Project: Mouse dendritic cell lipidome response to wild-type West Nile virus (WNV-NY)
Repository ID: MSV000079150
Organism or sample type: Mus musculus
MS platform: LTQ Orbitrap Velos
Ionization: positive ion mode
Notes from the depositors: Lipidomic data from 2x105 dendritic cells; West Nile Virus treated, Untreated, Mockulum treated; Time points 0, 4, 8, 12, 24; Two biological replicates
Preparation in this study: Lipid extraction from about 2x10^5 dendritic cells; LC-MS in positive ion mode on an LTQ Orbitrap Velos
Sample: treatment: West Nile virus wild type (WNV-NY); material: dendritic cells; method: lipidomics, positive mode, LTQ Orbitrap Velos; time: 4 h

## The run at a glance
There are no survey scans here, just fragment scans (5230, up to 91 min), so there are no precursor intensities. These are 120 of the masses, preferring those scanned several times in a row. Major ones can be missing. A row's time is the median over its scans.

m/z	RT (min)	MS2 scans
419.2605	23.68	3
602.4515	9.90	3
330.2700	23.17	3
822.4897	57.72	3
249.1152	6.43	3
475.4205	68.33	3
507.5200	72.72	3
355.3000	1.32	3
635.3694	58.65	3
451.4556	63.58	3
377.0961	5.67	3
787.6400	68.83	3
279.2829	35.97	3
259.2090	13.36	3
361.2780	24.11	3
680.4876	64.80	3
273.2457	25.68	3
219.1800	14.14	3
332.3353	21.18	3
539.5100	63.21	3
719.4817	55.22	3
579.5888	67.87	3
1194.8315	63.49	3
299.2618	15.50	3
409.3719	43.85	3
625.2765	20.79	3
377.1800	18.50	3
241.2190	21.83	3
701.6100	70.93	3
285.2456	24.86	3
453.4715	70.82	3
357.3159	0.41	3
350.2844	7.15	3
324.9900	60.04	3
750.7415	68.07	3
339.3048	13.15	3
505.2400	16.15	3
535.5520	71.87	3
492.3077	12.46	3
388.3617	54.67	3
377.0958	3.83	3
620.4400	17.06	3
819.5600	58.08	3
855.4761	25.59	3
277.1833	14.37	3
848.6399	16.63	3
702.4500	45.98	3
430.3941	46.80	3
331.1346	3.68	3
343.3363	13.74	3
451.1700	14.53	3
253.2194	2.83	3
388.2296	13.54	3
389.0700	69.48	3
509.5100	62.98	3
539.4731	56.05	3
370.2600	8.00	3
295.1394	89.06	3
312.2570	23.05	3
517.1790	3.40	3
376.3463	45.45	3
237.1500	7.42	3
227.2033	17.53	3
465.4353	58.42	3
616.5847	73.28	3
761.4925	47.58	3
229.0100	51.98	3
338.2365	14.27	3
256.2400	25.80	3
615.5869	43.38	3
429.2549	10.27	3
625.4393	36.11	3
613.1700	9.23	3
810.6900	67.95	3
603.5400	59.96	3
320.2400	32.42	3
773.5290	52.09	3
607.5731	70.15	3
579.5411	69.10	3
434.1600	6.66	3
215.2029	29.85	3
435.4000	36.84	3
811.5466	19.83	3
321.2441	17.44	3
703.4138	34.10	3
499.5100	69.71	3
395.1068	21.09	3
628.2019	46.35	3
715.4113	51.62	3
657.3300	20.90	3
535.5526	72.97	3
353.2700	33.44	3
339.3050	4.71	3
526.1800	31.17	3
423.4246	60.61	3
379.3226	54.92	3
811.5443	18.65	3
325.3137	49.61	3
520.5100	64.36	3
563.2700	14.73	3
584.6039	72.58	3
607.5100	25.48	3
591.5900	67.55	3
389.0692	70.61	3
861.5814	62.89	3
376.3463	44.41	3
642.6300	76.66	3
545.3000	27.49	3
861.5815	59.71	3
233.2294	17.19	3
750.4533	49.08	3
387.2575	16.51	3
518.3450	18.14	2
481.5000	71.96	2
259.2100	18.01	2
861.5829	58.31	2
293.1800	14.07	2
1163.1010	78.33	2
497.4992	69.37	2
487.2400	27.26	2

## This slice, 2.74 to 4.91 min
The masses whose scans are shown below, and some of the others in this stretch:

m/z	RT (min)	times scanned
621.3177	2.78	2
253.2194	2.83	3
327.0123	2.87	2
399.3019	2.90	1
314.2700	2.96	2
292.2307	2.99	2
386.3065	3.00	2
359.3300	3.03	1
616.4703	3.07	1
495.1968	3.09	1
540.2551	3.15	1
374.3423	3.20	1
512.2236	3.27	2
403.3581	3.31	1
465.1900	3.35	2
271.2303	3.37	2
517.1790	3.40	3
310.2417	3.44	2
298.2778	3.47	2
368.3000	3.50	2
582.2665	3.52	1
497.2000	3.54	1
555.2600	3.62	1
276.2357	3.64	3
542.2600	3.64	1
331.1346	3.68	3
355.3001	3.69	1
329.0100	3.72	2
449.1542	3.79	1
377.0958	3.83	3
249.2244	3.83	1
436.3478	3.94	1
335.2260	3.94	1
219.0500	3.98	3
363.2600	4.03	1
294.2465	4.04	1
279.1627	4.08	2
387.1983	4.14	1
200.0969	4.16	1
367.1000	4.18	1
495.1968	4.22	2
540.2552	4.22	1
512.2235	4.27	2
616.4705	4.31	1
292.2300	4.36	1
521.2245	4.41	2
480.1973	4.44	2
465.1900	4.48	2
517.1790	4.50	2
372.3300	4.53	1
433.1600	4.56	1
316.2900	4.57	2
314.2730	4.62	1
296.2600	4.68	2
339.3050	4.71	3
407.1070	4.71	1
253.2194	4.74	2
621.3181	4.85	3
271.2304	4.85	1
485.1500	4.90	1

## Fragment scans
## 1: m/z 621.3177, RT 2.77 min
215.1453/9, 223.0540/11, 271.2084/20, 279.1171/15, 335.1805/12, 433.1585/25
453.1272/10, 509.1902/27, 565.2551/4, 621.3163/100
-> Ion C33H51O7P2+, likely [M+H]+ of C33H50O7P2; structure open. Confidence 0.95. Likely class: Benzene and substituted derivatives.
Annotated peaks: 215.1453: C15H19O+; 271.2084: C19H27O+; 433.1585: C19H31O7P2+; 453.1272: C21H27O7P2+; 509.1902: C25H35O7P2+; 565.2551: C29H43O7P2+ loss of C4H8; 621.3163: precursor

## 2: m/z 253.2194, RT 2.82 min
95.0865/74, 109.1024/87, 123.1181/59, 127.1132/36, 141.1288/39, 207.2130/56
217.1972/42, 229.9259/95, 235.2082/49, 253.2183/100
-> Best ion formula, uncertain: C16H29O2+. Confidence 0.56.
Annotated peaks: 95.0865: C7H11+; 109.1024: C8H13+; 123.1181: C9H15+; 127.1132: C8H15O+; 141.1288: C9H17O+; 207.2130: C15H27+ loss of CH2O2; 217.1972: C16H25+ loss of 2 H2O; 235.2082: C16H27O+ loss of H2O; 253.2183: precursor

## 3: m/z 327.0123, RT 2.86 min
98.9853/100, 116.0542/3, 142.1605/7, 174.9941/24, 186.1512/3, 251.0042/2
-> Best ion formula, uncertain: C9H19Cl3O4P+. Confidence 0.80.
Ranked candidates for C9H18Cl3O4P [M+H]+: Tris(2-chloropropyl) phosphate, CC(Cl)COP(=O)(OCC(C)Cl)OCC(C)Cl 0.38; Tris(1-chloro-2-propyl)phosphate, CC(CCl)OP(=O)(OC(C)CCl)OC(C)CCl 0.17; bis(1-chloropropan-2-yl) 2-chloropropyl phosphate, CC(Cl)COP(=O)(OC(C)CCl)OC(C)CCl 0.06; 1-chloropropan-2-yl bis(2-chloropropyl) phosphate, CC(Cl)COP(=O)(OCC(C)Cl)OC(C)CCl 0.04; Tris(3-chloropropyl) phosphate, O=P(OCCCCl)(OCCCCl)OCCCCl 0.04; something else 0.31

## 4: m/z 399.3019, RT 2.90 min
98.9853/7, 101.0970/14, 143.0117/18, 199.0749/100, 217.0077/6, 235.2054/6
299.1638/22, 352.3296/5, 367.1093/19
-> Candidate ion formulas, none certain: C18H44N2O5P+ 0.09. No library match.

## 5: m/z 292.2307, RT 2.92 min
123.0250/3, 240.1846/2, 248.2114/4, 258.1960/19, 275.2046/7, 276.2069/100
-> Ion formula C18H30NO2+; adduct and structure open. A better scan would help confirm this.

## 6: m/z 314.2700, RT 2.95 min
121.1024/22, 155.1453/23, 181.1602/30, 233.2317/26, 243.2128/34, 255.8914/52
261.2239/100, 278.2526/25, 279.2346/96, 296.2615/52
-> Ion formula C18H36NO3+; adduct and structure open. Confidence 1.00.
Annotated peaks: 121.1024: C9H13+; 155.1453: C10H19O+; 181.1602: C12H21O+; 233.2317: C17H29+; 243.2128: C18H27+; 261.2239: C18H29O+ loss of 2 H2O + NH3; 278.2526: C18H32NO+ loss of 2 H2O; 279.2346: C18H31O2+ loss of H2O + NH3; 296.2615: C18H34NO2+ loss of H2O

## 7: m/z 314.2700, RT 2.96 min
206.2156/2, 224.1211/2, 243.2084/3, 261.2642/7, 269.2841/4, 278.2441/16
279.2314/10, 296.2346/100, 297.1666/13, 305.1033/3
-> Ion formula C18H36NO3+; adduct and structure open. A better scan would help confirm this. Confidence 0.98.

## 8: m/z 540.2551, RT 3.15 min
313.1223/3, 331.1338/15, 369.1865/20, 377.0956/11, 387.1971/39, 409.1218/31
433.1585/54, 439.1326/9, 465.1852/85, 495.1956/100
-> Precursor loses C2H7N to 495.1956. Candidate ion formulas, none certain: C30H39NO6P+ 0.09. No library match.

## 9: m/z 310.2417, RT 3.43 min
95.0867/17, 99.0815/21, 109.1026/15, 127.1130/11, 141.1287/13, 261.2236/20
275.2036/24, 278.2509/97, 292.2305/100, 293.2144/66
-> Ion formula C18H32NO3+; adduct and structure open. Confidence 0.98.
Annotated peaks: 95.0867: C7H11+; 99.0815: C6H11O+; 109.1026: C8H13+; 127.1130: C8H15O+; 141.1287: C9H17O+; 275.2036: C18H27O2+ loss of H2O + NH3; 292.2305: C18H30NO2+ loss of H2O; 293.2144: C18H29O3+ loss of NH3

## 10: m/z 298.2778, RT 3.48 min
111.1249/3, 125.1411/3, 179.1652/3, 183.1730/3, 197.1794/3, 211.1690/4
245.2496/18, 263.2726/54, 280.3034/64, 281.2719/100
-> Best ion formula, uncertain: C18H36NO2+. Confidence 0.59.
Annotated peaks: 245.2496: C15H33O2+ loss of C3H3N

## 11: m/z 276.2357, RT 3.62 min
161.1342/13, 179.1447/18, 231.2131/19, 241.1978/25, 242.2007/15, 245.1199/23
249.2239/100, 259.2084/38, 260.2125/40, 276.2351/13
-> Ion formula C18H30NO+; adduct and structure open. A better scan would help confirm this. Confidence 0.93.
Annotated peaks: 161.1342: C12H17+; 179.1447: C12H19O+ loss of C6H11N; 231.2131: C17H27+ loss of CH3NO; 241.1978: C18H25+ loss of H2O + NH3; 249.2239: C17H29O+ loss of HCN; 259.2084: C18H27O+ loss of NH3; 276.2351: precursor

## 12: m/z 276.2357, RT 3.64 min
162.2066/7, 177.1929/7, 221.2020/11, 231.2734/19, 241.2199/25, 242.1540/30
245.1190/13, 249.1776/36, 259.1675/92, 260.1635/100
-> Best ion formula, uncertain: C18H30NO+. A better scan would help confirm this. Some main peaks are unassigned, so the spectrum may be mixed.

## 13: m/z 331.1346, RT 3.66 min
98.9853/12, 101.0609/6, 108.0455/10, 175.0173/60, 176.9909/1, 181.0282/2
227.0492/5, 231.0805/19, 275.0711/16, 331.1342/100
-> Best ion formula, uncertain: C15H24O6P+. Confidence 0.50.
Ranked candidates for C15H23O6P [M+H]+: CCCCOP(=O)(OCC1(CO)COC1)Oc1ccccc1 (in silico) 0.15; something else 0.85
Annotated peaks: 98.9853: H4O4P+; 101.0609: C5H9O2+; 175.0173: C6H8O4P+; 227.0492: C10H12O4P+; 231.0805: C10H16O4P+; 275.0711: C11H16O6P+ loss of C4H8; 331.1342: precursor

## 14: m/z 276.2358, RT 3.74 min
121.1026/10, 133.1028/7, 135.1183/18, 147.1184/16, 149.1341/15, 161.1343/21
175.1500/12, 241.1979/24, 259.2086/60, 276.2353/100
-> Ion formula C18H30NO+; adduct and structure open. Confidence 0.98.
Annotated peaks: 121.1026: C9H13+; 133.1028: C10H13+; 135.1183: C10H15+; 147.1184: C11H15+; 149.1341: C11H17+; 161.1343: C12H17+; 175.1500: C13H19+; 241.1979: C18H25+ loss of H2O + NH3; 259.2086: C18H27O+ loss of NH3; 276.2353: precursor

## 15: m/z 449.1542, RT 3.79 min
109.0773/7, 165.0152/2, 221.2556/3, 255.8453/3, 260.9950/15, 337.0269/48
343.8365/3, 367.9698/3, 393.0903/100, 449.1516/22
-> Best ion formula, uncertain: C19H31O8P2+. A better scan would help confirm this. Confidence 0.69.
Ranked candidates for C19H30O8P2 [M+H]+: CC(C)(C)c1ccc(OP2(=O)OCC3(COP(=O)(O)OC3)CO2)c(C(C)(C)C)c1 0.32; something else 0.68
Annotated peaks: 260.9950: C5H11O8P2+; 337.0269: C11H15O8P2+; 393.0903: C15H23O8P2+ loss of C4H8; 449.1516: precursor

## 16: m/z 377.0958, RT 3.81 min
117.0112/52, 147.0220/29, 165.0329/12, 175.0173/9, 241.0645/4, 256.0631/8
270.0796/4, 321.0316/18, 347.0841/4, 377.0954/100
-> Likely calcium adduct ion: CaC17H21O7+. Confidence 0.78.

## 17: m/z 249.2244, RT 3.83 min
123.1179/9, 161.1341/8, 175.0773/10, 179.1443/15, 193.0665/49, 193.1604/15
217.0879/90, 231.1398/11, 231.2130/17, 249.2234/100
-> Precursor loses H2O to 231.2130, C4H8 to 193.1604. No confident formula. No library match.

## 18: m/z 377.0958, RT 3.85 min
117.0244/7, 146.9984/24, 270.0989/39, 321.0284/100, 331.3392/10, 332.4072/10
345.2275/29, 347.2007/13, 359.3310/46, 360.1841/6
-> Likely calcium adduct ion: CaC17H21O7+. A better scan would help confirm this. Confidence 0.75.

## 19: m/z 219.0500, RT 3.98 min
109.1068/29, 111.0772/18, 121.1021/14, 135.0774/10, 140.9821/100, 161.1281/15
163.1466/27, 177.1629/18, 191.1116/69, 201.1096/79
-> Ion formula C12H11O2S+; adduct and structure open. A better scan would help confirm this. Some main peaks are unassigned, so the spectrum may be mixed.

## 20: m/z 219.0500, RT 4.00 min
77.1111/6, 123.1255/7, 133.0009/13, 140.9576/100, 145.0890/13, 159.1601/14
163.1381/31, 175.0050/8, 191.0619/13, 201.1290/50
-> Ion formula C12H11O2S+; adduct and structure open. A better scan would help confirm this. Some main peaks are unassigned, so the spectrum may be mixed.

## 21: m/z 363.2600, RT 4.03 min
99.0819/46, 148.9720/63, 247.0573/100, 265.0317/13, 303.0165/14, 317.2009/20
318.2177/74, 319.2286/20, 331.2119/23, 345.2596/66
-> Best ion formula, uncertain: C22H35O4+. A better scan would help confirm this. Some main peaks are unassigned, so the spectrum may be mixed.

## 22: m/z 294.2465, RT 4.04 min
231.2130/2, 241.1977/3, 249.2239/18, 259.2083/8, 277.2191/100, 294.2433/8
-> Best ion formula, uncertain: C18H32NO2+. Confidence 0.80.
Annotated peaks: 249.2239: C17H29O+ loss of CH3NO; 259.2083: C18H27O+ loss of H2O + NH3; 277.2191: C18H29O2+ loss of NH3; 294.2433: precursor

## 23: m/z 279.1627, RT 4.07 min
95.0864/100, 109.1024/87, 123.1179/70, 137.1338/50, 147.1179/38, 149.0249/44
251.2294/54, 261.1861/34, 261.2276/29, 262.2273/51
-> Best ion formula, uncertain: C16H23O4+. A better scan would help confirm this. Confidence 0.71.
Annotated peaks: 95.0864: C7H11+; 109.1024: C8H13+; 123.1179: C9H15+; 137.1338: C10H17+; 147.1179: C11H15+; 149.0249: C8H5O3+

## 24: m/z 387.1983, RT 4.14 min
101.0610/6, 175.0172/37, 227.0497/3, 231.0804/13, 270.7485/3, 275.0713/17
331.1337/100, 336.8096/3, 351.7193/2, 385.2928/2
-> Best ion formula, uncertain: C19H32O6P+. Confidence 0.66.
Ranked candidates for C19H31O6P [M+H]+: CC(C)(C)c1ccc(OP2(=O)OCC(CO)(CO)CO2)c(C(C)(C)C)c1 (in silico) 0.18; something else 0.82
Annotated peaks: 101.0610: C5H9O2+; 175.0172: C6H8O4P+; 231.0804: C10H16O4P+; 275.0713: C11H16O6P+; 331.1337: C15H24O6P+ loss of C4H8

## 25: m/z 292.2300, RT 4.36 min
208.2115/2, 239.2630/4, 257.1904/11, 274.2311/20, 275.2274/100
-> Best ion formula, uncertain: C18H30NO2+. A better scan would help confirm this. Confidence 0.75.
Annotated peaks: 257.1904: C18H25O+ loss of H2O + NH3

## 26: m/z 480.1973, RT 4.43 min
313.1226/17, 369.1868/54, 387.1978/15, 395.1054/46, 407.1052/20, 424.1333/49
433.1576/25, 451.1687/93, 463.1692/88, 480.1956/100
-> Precursor loses NH3 to 463.1692, C4H8 to 424.1333. Candidate ion formulas, none certain: C29H26N3O4+ 0.18. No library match.

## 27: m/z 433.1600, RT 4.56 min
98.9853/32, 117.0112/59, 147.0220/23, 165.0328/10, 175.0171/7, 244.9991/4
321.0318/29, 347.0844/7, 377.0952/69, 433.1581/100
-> Best ion formula, uncertain: C19H31O7P2+. Confidence 0.54.
Ranked candidates for C19H30O7P2 [M+H]+: CC(C)(C)c1ccc(OP2(=O)OCC3(COP(=O)(O)C3)CO2)c(C(C)(C)C)c1 (in silico) 0.16; something else 0.84
Annotated peaks: 98.9853: H4O4P+; 147.0220: C5H8O3P+; 165.0328: C5H10O4P+; 175.0171: C6H8O4P+; 244.9991: C5H11O7P2+; 321.0318: C11H15O7P2+; 347.0844: C14H21O6P2+ loss of C5H10O; 377.0952: C15H23O7P2+ loss of C4H8; 433.1581: precursor

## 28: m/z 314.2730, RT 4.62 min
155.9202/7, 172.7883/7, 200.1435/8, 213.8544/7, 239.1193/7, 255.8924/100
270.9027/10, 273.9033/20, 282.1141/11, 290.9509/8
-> Best ion formula, uncertain: C18H36NO3+. Another ion of the same compound would help confirm this.

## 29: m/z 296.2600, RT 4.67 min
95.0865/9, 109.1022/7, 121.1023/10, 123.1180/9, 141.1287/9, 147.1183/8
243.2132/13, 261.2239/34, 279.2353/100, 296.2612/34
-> Ion formula C18H34NO2+; adduct and structure open. Confidence 0.98.
Annotated peaks: 95.0865: C7H11+; 109.1022: C8H13+; 121.1023: C9H13+; 123.1180: C9H15+; 141.1287: C9H17O+; 147.1183: C11H15+; 243.2132: C18H27+ loss of 2 H2O + NH3; 261.2239: C18H29O+ loss of H2O + NH3; 279.2353: C18H31O2+ loss of NH3; 296.2612: precursor

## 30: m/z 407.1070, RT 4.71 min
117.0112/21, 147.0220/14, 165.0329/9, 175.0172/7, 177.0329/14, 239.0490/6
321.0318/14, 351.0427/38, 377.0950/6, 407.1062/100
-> Precursor loses CH2O to 377.0950, C4H8 to 351.0427. No confident formula. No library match.

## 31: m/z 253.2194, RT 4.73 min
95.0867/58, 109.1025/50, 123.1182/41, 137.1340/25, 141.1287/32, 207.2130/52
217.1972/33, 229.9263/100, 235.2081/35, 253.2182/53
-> Best ion formula, uncertain: C16H29O2+. Confidence 0.56.
Annotated peaks: 95.0867: C7H11+; 109.1025: C8H13+; 123.1182: C9H15+; 137.1340: C10H17+; 141.1287: C9H17O+; 207.2130: C15H27+ loss of CH2O2; 217.1972: C16H25+ loss of 2 H2O; 235.2081: C16H27O+ loss of H2O; 253.2182: precursor

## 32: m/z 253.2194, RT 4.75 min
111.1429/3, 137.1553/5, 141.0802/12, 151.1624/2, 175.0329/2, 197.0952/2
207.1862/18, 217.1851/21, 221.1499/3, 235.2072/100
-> Candidate ion formulas, none certain: C16H29O2+ 0.60. Top candidate: [M+H]+ of C16H28O2. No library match.

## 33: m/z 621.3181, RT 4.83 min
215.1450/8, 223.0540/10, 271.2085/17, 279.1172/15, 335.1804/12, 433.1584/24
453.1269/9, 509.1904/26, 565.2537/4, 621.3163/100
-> Ion C33H51O7P2+, likely [M+H]+ of C33H50O7P2; structure open. Confidence 0.96. Likely class: Benzene and substituted derivatives.
Annotated peaks: 215.1450: C15H19O+; 271.2085: C19H27O+; 433.1584: C19H31O7P2+; 453.1269: C21H27O7P2+; 509.1904: C25H35O7P2+; 565.2537: C29H43O7P2+ loss of C4H8; 621.3163: precursor

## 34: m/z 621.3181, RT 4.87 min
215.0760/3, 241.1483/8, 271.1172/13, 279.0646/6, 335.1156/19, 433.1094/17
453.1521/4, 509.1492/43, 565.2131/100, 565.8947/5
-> Ion formula C33H51O7P2+; adduct and structure open. A better scan would help confirm this. Some main peaks are unassigned, so the spectrum may be mixed.

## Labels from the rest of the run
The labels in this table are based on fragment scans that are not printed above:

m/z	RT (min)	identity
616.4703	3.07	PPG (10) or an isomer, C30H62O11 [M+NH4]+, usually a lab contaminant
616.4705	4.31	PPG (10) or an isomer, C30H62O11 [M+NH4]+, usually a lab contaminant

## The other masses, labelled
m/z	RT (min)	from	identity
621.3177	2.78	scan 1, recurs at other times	probably C33H50O7P2 [M+H]+ (perhaps background, or a peak's tail)
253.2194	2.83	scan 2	tentatively C16H29O2+
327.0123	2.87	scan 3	tentatively C9H19Cl3O4P+
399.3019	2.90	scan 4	unknown
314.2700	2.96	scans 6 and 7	C18H36NO3+
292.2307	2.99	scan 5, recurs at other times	probably C18H30NO2+ (perhaps background, or a peak's tail)
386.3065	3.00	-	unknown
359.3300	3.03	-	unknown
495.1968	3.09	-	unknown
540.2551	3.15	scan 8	unknown
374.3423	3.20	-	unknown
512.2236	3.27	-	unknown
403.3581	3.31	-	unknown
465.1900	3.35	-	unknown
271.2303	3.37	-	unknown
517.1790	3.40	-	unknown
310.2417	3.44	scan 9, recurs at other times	C18H32NO3+ (perhaps background, or a peak's tail)
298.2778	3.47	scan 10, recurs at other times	tentatively C18H36NO2+ (perhaps background, or a peak's tail)
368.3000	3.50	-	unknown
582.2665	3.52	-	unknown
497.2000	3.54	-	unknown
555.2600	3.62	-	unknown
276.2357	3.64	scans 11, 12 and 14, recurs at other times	probably C18H30NO+ (perhaps background, or a peak's tail)
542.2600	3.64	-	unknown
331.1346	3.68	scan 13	tentatively C15H24O6P+
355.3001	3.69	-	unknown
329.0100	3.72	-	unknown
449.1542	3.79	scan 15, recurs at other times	tentatively C19H31O8P2+ (perhaps background, or a peak's tail)
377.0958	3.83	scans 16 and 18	probably a calcium adduct ion
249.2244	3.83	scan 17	unknown
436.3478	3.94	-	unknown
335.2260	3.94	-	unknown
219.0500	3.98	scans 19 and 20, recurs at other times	probably C12H11O2S+ (the spectrum may be mixed) (perhaps background, or a peak's tail)
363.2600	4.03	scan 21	tentatively C22H35O4+ (the spectrum may be mixed)
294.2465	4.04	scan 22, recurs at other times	tentatively C18H32NO2+ (perhaps background, or a peak's tail)
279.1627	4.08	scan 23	tentatively C16H23O4+
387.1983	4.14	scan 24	tentatively C19H32O6P+
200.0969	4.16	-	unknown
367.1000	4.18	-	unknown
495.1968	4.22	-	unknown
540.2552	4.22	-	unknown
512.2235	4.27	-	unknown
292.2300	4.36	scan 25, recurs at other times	tentatively C18H30NO2+ (perhaps background, or a peak's tail)
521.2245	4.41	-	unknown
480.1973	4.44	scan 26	unknown
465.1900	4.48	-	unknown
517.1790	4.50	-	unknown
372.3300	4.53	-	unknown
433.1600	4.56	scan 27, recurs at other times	tentatively C19H31O7P2+ (perhaps background, or a peak's tail)
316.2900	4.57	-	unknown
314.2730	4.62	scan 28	tentatively C18H36NO3+
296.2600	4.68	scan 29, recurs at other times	C18H34NO2+ (perhaps background, or a peak's tail)
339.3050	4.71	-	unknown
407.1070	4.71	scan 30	unknown
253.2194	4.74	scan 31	tentatively C16H29O2+
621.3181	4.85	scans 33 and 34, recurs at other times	probably C33H50O7P2 [M+H]+ (perhaps background, or a peak's tail)
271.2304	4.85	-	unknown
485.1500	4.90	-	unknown